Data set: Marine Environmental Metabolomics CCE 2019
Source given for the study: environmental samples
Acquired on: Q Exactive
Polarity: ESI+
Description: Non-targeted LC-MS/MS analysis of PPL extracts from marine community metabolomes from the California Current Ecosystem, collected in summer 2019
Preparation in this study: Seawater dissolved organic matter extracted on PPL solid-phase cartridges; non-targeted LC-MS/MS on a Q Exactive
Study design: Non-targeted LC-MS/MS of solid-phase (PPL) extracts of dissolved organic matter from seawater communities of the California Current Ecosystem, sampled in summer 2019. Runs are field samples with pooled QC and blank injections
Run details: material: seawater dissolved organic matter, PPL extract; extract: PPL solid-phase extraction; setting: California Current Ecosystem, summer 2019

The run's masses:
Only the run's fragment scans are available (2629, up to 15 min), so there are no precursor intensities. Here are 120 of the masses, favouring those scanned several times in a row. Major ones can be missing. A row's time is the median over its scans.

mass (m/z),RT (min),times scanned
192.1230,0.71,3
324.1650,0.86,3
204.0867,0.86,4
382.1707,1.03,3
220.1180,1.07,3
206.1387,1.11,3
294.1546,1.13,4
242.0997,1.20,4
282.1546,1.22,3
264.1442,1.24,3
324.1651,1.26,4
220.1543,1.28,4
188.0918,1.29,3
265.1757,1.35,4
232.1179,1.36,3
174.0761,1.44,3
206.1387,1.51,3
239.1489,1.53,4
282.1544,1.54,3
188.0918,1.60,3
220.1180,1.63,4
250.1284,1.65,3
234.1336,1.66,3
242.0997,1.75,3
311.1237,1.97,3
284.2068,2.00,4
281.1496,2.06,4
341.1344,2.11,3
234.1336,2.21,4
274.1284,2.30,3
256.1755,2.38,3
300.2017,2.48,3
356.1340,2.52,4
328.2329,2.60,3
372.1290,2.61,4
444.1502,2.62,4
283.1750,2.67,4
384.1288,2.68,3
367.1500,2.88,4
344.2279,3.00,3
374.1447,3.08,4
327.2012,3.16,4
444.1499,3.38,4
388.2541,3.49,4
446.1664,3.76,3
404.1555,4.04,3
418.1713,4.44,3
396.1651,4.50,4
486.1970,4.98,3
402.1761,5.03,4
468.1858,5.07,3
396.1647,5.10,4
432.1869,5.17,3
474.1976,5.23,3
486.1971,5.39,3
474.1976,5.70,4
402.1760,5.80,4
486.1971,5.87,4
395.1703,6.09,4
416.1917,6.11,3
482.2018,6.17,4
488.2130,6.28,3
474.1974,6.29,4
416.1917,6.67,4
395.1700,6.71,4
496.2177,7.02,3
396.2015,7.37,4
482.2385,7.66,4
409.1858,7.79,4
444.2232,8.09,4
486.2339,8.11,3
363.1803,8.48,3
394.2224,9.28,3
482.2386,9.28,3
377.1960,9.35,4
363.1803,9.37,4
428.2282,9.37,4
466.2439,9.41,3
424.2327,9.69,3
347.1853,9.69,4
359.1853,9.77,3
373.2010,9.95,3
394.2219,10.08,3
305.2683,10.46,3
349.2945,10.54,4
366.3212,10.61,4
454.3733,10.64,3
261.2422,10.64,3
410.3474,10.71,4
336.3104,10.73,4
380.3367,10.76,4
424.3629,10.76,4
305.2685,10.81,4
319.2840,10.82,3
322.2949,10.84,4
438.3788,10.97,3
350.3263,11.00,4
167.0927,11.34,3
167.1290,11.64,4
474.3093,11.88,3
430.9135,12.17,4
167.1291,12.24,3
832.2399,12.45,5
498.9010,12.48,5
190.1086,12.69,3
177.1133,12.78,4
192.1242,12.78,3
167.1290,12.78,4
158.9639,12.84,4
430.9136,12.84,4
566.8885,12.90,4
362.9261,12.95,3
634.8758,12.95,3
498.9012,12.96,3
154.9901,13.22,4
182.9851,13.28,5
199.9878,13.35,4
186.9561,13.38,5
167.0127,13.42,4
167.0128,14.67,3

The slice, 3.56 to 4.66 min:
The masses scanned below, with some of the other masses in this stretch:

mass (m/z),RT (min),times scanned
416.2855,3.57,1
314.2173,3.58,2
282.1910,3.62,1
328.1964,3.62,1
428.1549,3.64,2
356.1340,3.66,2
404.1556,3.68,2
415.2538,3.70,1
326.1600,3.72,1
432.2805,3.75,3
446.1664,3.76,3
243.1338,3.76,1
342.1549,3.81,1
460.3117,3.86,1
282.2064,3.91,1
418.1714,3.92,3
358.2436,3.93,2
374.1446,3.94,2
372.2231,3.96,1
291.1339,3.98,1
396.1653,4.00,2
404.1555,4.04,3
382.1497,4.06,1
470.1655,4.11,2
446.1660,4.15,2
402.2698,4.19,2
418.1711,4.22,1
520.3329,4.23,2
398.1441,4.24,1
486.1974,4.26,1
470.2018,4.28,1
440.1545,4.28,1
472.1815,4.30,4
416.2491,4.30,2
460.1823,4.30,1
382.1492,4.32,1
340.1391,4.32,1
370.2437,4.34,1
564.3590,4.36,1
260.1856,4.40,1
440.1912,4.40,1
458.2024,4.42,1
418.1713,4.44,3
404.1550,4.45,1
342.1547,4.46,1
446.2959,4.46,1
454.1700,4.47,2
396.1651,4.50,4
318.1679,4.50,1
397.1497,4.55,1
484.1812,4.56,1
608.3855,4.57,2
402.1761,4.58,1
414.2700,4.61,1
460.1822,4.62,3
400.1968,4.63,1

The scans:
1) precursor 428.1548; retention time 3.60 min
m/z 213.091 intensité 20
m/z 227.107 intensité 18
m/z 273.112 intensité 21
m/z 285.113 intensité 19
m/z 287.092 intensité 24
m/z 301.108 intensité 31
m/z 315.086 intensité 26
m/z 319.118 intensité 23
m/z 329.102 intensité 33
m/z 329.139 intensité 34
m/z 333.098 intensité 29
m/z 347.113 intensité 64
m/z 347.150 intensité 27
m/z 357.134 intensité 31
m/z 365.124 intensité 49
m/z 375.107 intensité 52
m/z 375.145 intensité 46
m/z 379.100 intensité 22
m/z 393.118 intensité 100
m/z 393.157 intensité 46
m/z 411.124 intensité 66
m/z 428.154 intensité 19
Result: Ion C19H26NO10+, likely [M+NH4]+ of C19H22O10; structure open.

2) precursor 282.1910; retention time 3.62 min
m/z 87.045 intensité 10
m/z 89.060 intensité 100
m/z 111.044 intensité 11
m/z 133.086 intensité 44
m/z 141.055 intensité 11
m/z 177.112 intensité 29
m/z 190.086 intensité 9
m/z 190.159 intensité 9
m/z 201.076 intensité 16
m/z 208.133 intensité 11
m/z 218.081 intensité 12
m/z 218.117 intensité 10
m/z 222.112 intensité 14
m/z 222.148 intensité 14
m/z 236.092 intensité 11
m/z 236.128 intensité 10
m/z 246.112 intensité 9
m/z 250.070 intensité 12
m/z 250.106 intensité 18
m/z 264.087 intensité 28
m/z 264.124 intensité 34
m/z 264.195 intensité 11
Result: Ion C12H28NO6+, likely [M+NH4]+ of C12H24O6; structure open.
Candidates for C12H24O6 [M+NH4]+, with the chance of each:
18-Crown-6, C1COCCOCCOCCOCCOCCO1 (12%)
none of these (88%)
Fragment ions:
m/z 177.112 C8H17O4+
m/z 141.055 C7H9O3+
m/z 133.086 C6H13O3+
m/z 111.044 C6H7O2+
m/z 89.060 C4H9O2+
m/z 87.045 C4H7O2+

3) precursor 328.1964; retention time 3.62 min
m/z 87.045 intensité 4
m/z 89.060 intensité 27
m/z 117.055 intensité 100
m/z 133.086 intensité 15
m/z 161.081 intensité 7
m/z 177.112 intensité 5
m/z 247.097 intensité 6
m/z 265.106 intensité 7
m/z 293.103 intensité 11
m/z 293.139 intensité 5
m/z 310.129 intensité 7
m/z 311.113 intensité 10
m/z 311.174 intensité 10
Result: Tentatively COC(=O)COCCOCCOCCOCCOCCO or a related isomer (C13H26O8, [M+NH4]+).
Candidates for C13H26O8 [M+NH4]+, with the chance of each:
COC(=O)COCCOCCOCCOCCOCCO (24%)
none of these (76%)
Fragment ions:
m/z 177.112 C8H17O4+
m/z 161.081 C7H13O4+
m/z 133.086 C6H13O3+
m/z 117.055 C5H9O3+
m/z 89.060 C4H9O2+
m/z 87.045 C4H7O2+

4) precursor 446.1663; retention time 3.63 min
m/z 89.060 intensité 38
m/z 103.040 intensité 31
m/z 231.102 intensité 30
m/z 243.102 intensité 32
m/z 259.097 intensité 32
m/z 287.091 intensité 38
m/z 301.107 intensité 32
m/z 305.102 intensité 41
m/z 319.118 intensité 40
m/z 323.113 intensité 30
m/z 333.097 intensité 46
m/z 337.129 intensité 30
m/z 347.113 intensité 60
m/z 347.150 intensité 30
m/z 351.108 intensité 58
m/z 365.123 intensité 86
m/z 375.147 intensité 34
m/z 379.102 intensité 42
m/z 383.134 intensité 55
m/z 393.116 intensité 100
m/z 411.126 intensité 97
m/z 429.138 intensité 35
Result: Best ion formula, uncertain: C19H28NO11+.
Fragment ions:
m/z 383.134 C18H23O9+ (loss of CH5NO2)
m/z 365.123 C18H21O8+
m/z 351.108 C17H19O8+
m/z 347.113 C18H19O7+
m/z 337.129 C17H21O7+
m/z 323.113 C16H19O7+
m/z 319.118 C17H19O6+
m/z 305.102 C16H17O6+
m/z 301.107 C17H17O5+
m/z 287.091 C16H15O5+
m/z 243.102 C15H15O3+
m/z 231.102 C14H15O3+
m/z 103.040 C4H7O3+
m/z 89.060 C4H9O2+

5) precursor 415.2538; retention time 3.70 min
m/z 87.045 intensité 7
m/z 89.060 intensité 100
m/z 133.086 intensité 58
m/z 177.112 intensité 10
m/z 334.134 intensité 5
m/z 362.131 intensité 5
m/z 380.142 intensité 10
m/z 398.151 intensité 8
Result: [M+H]+ of C18H38O10, probably Nonaethylene glycol, OCCOCCOCCOCCOCCOCCOCCOCCOCCO. Class: Organooxygen compounds.
Candidates for C18H38O10 [M+H]+, with the chance of each:
Nonaethylene glycol, OCCOCCOCCOCCOCCOCCOCCOCCOCCO (86%)
none of these (14%)
Fragment ions:
m/z 177.112 C8H17O4+ (piece *CCOCCOCCOCCO)
m/z 133.086 C6H13O3+ (piece *CCOCCOCCO)
m/z 89.060 C4H9O2+ (piece *CCOCCO)
m/z 87.045 C4H7O2+

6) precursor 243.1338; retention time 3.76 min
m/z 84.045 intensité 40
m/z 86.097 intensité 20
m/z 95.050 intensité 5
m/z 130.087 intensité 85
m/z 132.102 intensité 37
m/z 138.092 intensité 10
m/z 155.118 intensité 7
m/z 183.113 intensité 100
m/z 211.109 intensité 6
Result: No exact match. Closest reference: Pyroglutamylvaline, CC(C)C(NC(=O)C1CCC(=O)N1)C(=O)O ([M+H]+ 229.1183), shifted by +14.0157 (+CH2). Likely C11H18N2O4, observed as [M+H]+. Suggests one more CH2 (methylated form or homolog). The scaffold is a hypothesis.
Fragment ions:
m/z 211.109 C10H15N2O3+ (loss of CH4O)
m/z 183.113 C9H15N2O2+ (loss of C2H4O2)
m/z 155.118 C8H15N2O+ (loss of C3H4O3)
m/z 138.092 C8H12NO+
m/z 132.102 C6H14NO2+
m/z 130.087 C6H12NO2+
m/z 86.097 C5H12N+
m/z 84.045 C4H6NO+

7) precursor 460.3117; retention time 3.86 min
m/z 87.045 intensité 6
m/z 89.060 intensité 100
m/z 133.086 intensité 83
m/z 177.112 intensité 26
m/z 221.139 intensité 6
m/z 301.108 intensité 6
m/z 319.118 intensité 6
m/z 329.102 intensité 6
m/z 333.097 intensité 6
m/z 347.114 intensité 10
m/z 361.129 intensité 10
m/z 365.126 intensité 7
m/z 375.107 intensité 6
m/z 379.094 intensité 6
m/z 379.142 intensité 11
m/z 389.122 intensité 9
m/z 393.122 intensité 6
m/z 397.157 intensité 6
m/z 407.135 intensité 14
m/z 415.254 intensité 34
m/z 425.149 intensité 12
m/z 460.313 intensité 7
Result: Ion C20H46NO10+, likely [M+NH4]+ of C20H42O10; structure open. Class: Organooxygen compounds.
Fragment ions:
m/z 460.313 precursor
m/z 415.254 C18H39O10+ (loss of C2H7N)
m/z 221.139 C10H21O5+
m/z 177.112 C8H17O4+
m/z 133.086 C6H13O3+
m/z 89.060 C4H9O2+
m/z 87.045 C4H7O2+

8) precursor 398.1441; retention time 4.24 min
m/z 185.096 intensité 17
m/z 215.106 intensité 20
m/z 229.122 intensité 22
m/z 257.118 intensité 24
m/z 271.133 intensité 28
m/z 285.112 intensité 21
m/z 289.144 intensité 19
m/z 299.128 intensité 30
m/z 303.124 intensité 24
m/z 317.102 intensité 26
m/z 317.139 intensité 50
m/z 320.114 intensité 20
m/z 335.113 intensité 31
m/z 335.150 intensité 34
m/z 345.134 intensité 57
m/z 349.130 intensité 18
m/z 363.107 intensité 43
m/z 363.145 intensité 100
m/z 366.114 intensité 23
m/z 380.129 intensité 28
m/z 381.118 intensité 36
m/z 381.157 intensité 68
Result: The ion is C18H24NO9+.

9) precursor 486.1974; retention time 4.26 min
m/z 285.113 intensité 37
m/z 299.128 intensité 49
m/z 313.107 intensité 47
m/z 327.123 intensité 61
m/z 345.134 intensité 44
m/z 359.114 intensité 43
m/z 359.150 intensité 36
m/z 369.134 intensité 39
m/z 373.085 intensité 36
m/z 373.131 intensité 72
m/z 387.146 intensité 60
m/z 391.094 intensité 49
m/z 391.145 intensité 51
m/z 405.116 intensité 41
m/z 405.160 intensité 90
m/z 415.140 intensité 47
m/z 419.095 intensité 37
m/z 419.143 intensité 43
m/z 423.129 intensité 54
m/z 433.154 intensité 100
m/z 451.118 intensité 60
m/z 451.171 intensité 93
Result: The ion is C22H32NO11+.

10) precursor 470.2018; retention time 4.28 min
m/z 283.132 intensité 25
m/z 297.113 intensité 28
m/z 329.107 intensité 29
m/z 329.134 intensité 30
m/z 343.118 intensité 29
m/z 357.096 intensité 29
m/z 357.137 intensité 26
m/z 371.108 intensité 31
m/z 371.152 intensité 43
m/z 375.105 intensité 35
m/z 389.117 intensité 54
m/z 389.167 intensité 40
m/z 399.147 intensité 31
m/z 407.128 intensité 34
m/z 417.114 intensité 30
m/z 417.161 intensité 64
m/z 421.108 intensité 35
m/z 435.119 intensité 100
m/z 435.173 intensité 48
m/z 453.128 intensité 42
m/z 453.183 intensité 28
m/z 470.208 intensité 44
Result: The ion is C22H32NO10+. This scan alone may not settle the call.

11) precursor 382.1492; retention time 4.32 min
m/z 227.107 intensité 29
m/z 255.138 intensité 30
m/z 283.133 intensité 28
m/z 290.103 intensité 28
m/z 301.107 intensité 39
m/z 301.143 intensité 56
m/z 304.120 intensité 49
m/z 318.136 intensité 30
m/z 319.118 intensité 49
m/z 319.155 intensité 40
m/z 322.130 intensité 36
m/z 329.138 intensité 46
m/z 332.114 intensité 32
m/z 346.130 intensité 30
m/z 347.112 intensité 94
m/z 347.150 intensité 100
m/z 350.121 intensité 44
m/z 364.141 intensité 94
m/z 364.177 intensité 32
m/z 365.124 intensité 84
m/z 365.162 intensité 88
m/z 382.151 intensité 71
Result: The ion is C18H24NO8+.
Fragment ions:
m/z 382.151 precursor
m/z 365.124 C18H21O8+ (loss of NH3)
m/z 364.141 C18H22NO7+ (loss of H2O)
m/z 346.130 C18H20NO6+ (loss of 2 H2O)
m/z 332.114 C17H18NO6+
m/z 322.130 C16H20NO6+ (loss of C2H4O2)
m/z 319.118 C17H19O6+ (loss of CH5NO2)
m/z 318.136 C17H20NO5+ (loss of CH2O2 + H2O)
m/z 304.120 C16H18NO5+ (loss of C2H6O3)
m/z 301.107 C17H17O5+
m/z 290.103 C15H16NO5+ (loss of C3H8O3)
m/z 255.138 C17H19O2+
m/z 227.107 C15H15O2+

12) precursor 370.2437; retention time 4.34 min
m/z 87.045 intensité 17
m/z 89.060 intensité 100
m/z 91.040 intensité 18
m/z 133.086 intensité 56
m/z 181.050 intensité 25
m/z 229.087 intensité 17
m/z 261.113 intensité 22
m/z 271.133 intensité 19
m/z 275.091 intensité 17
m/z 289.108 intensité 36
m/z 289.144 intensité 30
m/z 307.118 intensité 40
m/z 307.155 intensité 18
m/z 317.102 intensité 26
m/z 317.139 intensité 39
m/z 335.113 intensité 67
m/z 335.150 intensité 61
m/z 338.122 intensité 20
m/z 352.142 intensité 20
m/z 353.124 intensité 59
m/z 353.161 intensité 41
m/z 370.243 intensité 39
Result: Ion C16H36NO8+, likely [M+NH4]+ of C16H32O8; structure open. Some main peaks are unassigned, so the spectrum may be mixed.

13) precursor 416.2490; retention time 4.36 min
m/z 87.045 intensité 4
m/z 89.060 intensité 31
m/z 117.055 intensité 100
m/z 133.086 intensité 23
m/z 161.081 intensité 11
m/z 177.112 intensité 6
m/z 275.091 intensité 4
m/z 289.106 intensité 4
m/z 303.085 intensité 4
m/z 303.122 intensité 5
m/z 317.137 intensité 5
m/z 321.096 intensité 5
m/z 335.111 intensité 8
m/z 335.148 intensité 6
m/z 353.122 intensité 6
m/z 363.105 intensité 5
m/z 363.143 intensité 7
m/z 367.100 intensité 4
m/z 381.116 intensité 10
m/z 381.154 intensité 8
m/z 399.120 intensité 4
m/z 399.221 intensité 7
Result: Tentatively COC(=O)COCCOCCOCCOCCOCCOCCOCCO or a related isomer (C17H34O10, [M+NH4]+). Class: Carboxylic acids and derivatives.
Candidates for C17H34O10 [M+NH4]+, with the chance of each:
COC(=O)COCCOCCOCCOCCOCCOCCOCCO (38%)
none of these (62%)
Fragment ions:
m/z 177.112 C8H17O4+
m/z 161.081 C7H13O4+
m/z 133.086 C6H13O3+
m/z 117.055 C5H9O3+
m/z 89.060 C4H9O2+
m/z 87.045 C4H7O2+

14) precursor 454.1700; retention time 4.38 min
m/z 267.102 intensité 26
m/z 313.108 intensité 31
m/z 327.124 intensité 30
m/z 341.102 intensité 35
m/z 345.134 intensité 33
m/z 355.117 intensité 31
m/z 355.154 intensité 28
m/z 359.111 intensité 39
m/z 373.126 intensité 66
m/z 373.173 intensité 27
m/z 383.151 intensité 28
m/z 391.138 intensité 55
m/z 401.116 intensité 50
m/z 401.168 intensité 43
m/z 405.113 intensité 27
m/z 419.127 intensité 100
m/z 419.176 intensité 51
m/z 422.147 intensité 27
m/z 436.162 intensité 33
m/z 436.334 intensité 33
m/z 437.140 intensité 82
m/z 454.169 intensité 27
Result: Best ion formula, uncertain: C21H28NO10+.

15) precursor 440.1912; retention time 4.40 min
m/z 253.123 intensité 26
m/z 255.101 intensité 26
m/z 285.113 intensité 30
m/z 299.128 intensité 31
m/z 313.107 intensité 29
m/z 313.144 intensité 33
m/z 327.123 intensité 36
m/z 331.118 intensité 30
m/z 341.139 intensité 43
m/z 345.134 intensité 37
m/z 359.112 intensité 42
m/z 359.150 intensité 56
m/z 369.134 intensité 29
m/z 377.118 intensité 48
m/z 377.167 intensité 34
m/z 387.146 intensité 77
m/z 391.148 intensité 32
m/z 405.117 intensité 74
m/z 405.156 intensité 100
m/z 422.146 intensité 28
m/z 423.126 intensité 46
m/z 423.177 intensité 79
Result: Ion C21H30NO9+, likely [M+NH4]+ of C21H26O9; structure open.

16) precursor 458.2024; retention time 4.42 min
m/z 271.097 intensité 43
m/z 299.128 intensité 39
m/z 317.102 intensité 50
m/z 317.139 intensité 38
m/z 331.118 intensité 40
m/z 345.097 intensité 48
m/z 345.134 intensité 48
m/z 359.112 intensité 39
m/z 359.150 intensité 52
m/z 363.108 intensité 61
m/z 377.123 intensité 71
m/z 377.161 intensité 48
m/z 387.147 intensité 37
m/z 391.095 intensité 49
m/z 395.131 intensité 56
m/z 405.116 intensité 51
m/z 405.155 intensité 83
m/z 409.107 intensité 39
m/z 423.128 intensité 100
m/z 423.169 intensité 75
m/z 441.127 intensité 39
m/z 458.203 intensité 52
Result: Ion C21H32NO10+, likely [M+NH4]+ of C21H28O10; structure open.

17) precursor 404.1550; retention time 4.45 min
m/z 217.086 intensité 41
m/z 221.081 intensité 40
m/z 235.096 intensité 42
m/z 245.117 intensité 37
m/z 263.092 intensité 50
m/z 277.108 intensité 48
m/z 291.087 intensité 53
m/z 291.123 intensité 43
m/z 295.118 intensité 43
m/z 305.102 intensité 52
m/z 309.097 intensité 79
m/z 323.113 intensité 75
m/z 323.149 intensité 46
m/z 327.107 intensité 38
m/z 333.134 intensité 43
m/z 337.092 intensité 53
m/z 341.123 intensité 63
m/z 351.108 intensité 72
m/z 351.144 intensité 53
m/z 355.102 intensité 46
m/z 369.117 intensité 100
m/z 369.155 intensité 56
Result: Ion C17H26NO10+, likely [M+NH4]+ of C17H22O10; structure open.
Fragment ions:
m/z 351.108 C17H19O8+ (loss of 2 H2O + NH3)
m/z 341.123 C16H21O8+ (loss of CH5NO2)
m/z 323.113 C16H19O7+
m/z 309.097 C15H17O7+
m/z 305.102 C16H17O6+
m/z 295.118 C15H19O6+
m/z 291.087 C15H15O6+
m/z 277.108 C15H17O5+
m/z 263.092 C14H15O5+
m/z 245.117 C15H17O3+
m/z 221.081 C12H13O4+
m/z 217.086 C13H13O3+

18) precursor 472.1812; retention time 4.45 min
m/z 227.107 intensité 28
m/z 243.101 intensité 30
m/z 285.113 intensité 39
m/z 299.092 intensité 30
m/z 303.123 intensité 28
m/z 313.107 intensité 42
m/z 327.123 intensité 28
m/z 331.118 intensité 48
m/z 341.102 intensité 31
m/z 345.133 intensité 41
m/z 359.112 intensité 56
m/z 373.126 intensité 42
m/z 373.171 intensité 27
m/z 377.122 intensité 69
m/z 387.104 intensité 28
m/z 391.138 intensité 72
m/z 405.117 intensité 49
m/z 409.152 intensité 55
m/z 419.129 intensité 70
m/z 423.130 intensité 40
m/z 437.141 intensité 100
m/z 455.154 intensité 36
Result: Ion C21H30NO11+, likely [M+NH4]+ of C21H26O11; structure open.

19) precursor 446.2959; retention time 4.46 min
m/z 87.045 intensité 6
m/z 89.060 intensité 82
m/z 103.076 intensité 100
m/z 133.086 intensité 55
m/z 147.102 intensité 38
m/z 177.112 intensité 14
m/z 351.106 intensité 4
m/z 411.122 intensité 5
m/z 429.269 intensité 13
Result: Ion C19H44NO10+, likely [M+NH4]+ of C19H40O10; structure open. Class: Organooxygen compounds.
Candidates for C19H40O10 [M+NH4]+, with the chance of each:
nonaethylene glycol monomethyl ether, COCCOCCOCCOCCOCCOCCOCCOCCOCCO (25%)
none of these (75%)
Fragment ions:
m/z 177.112 C8H17O4+
m/z 147.102 C7H15O3+
m/z 133.086 C6H13O3+
m/z 103.076 C5H11O2+
m/z 89.060 C4H9O2+
m/z 87.045 C4H7O2+

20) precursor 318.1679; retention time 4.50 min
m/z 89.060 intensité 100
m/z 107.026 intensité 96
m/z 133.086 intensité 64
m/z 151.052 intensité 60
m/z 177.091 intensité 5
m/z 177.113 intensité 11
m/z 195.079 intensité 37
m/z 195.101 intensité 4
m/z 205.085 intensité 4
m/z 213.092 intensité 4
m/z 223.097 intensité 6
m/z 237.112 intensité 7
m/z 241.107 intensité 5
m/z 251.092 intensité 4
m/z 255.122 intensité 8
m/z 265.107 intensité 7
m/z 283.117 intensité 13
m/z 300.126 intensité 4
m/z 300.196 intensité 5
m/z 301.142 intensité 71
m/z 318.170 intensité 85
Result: Tentatively OCCOCCOCCOCCOCCOCCCl (C12H25ClO6, [M+NH4]+).
Candidates for C12H25ClO6 [M+NH4]+, with the chance of each:
OCCOCCOCCOCCOCCOCCCl (56%)
none of these (44%)
Fragment ions:
m/z 318.170 precursor
m/z 301.142 C12H26ClO6+ (loss of NH3)
m/z 151.052 C6H12ClO2+
m/z 133.086 C6H13O3+
m/z 107.026 C4H8ClO+
m/z 89.060 C4H9O2+

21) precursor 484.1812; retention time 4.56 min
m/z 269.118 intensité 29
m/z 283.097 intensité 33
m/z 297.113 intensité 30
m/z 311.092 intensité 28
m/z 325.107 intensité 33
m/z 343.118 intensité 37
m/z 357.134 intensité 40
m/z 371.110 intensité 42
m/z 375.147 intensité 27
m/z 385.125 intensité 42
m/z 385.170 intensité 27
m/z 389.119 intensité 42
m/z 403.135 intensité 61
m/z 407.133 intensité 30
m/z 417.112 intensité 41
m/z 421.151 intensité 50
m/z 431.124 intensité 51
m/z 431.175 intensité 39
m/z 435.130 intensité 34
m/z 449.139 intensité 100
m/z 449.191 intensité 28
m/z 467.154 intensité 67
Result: Best ion formula, uncertain: C22H30NO11+.

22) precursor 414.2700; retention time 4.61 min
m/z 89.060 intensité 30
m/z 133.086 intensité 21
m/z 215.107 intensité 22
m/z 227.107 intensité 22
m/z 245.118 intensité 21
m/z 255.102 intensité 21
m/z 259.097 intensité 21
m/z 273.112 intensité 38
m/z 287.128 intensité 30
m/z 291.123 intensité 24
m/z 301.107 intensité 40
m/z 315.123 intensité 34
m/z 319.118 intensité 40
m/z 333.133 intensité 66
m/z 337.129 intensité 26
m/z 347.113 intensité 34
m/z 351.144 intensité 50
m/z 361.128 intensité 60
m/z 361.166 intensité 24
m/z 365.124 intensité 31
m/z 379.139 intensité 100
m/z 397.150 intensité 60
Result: The ion is C18H40NO9+. This scan alone may not settle the call. Some main peaks are unassigned, so the spectrum may be mixed.

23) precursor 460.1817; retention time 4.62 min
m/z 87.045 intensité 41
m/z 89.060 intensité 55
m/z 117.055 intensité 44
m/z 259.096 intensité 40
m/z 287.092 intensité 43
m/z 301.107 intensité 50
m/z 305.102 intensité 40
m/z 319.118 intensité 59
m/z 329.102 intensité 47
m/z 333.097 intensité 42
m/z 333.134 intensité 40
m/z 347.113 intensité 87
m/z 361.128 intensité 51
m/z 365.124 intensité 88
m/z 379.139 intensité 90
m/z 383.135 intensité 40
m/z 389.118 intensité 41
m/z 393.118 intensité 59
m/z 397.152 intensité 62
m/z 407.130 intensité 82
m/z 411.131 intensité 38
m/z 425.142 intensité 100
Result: Ion C20H30NO11+, likely [M+NH4]+ of C20H26O11; structure open.
Fragment ions:
m/z 411.131 C19H23O10+
m/z 393.118 C19H21O9+
m/z 383.135 C18H23O9+ (loss of C2H7NO2)
m/z 379.139 C19H23O8+
m/z 365.124 C18H21O8+
m/z 361.128 C19H21O7+
m/z 347.113 C18H19O7+
m/z 333.134 C18H21O6+
m/z 329.102 C18H17O6+
m/z 319.118 C17H19O6+
m/z 301.107 C17H17O5+
m/z 117.055 C5H9O3+
m/z 89.060 C4H9O2+
m/z 87.045 C4H7O2+

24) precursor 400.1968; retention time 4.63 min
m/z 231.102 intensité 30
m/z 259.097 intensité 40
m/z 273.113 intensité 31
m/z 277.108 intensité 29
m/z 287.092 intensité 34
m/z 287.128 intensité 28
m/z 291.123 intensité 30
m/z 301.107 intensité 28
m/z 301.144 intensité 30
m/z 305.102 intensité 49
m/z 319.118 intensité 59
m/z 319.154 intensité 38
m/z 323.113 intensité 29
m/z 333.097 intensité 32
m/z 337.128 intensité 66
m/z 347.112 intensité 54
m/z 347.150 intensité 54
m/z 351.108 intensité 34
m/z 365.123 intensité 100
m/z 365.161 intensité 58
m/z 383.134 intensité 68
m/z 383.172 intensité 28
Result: Ion C19H30NO8+, likely [M+NH4]+ of C19H26O8; structure open.
Fragment ions:
m/z 383.172 C19H27O8+ (loss of NH3)
m/z 365.161 C19H25O7+ (loss of H2O + NH3)
m/z 347.150 C19H23O6+ (loss of 2 H2O + NH3)
m/z 337.128 C17H21O7+
m/z 323.113 C16H19O7+
m/z 319.154 C18H23O5+
m/z 319.118 C17H19O6+
m/z 305.102 C16H17O6+
m/z 301.144 C18H21O4+
m/z 301.107 C17H17O5+
m/z 291.123 C16H19O5+
m/z 287.128 C17H19O4+
m/z 287.092 C16H15O5+
m/z 273.113 C16H17O4+

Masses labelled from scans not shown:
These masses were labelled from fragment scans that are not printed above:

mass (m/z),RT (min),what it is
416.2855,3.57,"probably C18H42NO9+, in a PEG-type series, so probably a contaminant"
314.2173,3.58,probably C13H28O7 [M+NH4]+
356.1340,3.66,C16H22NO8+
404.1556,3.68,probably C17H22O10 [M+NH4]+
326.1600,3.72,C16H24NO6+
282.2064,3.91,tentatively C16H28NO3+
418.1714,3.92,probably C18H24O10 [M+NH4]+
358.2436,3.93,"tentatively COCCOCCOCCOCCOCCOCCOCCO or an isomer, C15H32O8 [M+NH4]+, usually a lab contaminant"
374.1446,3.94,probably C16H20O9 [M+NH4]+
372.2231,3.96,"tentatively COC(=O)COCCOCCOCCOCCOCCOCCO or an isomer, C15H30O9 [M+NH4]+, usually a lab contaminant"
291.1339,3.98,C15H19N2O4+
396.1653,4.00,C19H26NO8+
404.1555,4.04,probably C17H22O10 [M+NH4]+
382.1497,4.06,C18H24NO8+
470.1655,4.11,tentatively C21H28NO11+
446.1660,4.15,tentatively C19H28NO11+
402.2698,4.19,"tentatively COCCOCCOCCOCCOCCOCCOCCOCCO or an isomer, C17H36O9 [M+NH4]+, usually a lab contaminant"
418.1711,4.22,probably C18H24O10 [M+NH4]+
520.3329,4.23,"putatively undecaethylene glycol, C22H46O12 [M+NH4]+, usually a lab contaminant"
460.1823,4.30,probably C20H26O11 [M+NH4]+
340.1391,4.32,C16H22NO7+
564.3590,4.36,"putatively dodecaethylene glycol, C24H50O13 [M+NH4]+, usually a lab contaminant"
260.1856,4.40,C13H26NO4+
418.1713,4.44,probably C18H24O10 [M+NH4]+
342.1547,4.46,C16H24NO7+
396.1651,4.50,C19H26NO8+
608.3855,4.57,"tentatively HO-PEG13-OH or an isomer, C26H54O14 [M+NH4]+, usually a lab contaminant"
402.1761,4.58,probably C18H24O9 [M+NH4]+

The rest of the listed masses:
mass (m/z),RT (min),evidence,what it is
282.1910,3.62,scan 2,probably C12H24O6 [M+NH4]+
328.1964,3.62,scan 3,"tentatively COC(=O)COCCOCCOCCOCCOCCO or an isomer, C13H26O8 [M+NH4]+, usually a lab contaminant"
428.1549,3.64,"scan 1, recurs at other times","probably C19H22O10 [M+NH4]+ (perhaps background, or a peak's tail)"
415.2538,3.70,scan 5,"likely Nonaethylene glycol, C18H38O10 [M+H]+, usually a lab contaminant"
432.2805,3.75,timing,"probably [M+NH4]+ of the molecule that gives 415.2538 (likely Nonaethylene glycol), usually a lab contaminant"
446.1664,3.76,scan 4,tentatively C19H28NO11+
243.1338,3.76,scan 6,probably C11H18N2O4 [M+H]+
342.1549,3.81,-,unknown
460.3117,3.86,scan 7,"probably C20H42O10 [M+NH4]+, in a PEG-type series, so probably a contaminant"
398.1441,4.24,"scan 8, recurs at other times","probably C18H24NO9+ (perhaps background, or a peak's tail)"
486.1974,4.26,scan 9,probably C22H32NO11+
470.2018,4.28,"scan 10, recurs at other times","probably C22H32NO10+ (perhaps background, or a peak's tail)"
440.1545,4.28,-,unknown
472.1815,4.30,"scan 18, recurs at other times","probably C21H26O11 [M+NH4]+ (perhaps background, or a peak's tail)"
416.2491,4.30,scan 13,"tentatively COC(=O)COCCOCCOCCOCCOCCOCCOCCO or an isomer, C17H34O10 [M+NH4]+, usually a lab contaminant"
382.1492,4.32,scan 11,C18H24NO8+
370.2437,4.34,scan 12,probably C16H32O8 [M+NH4]+ (the spectrum may be mixed)
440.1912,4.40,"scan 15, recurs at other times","probably C21H26O9 [M+NH4]+ (perhaps background, or a peak's tail)"
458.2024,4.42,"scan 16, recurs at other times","probably C21H28O10 [M+NH4]+ (perhaps background, or a peak's tail)"
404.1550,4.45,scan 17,probably C17H22O10 [M+NH4]+
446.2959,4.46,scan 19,probably C19H40O10 [M+NH4]+
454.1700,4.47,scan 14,tentatively C21H28NO10+
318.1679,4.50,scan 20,"tentatively OCCOCCOCCOCCOCCOCCCl, C12H25ClO6 [M+NH4]+, usually a lab contaminant"
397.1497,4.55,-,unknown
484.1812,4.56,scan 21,tentatively C22H30NO11+
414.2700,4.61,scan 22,probably C18H40NO9+ (the spectrum may be mixed)
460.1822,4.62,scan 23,probably C20H26O11 [M+NH4]+
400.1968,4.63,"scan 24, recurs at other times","probably C19H26O8 [M+NH4]+ (perhaps background, or a peak's tail)"

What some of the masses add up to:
- At 3.70 min, 2 masses probably come from one molecule, likely Nonaethylene glycol (C18H38O10), usually a lab contaminant: 415.2538 [M+H]+ and 432.2805 [M+NH4]+.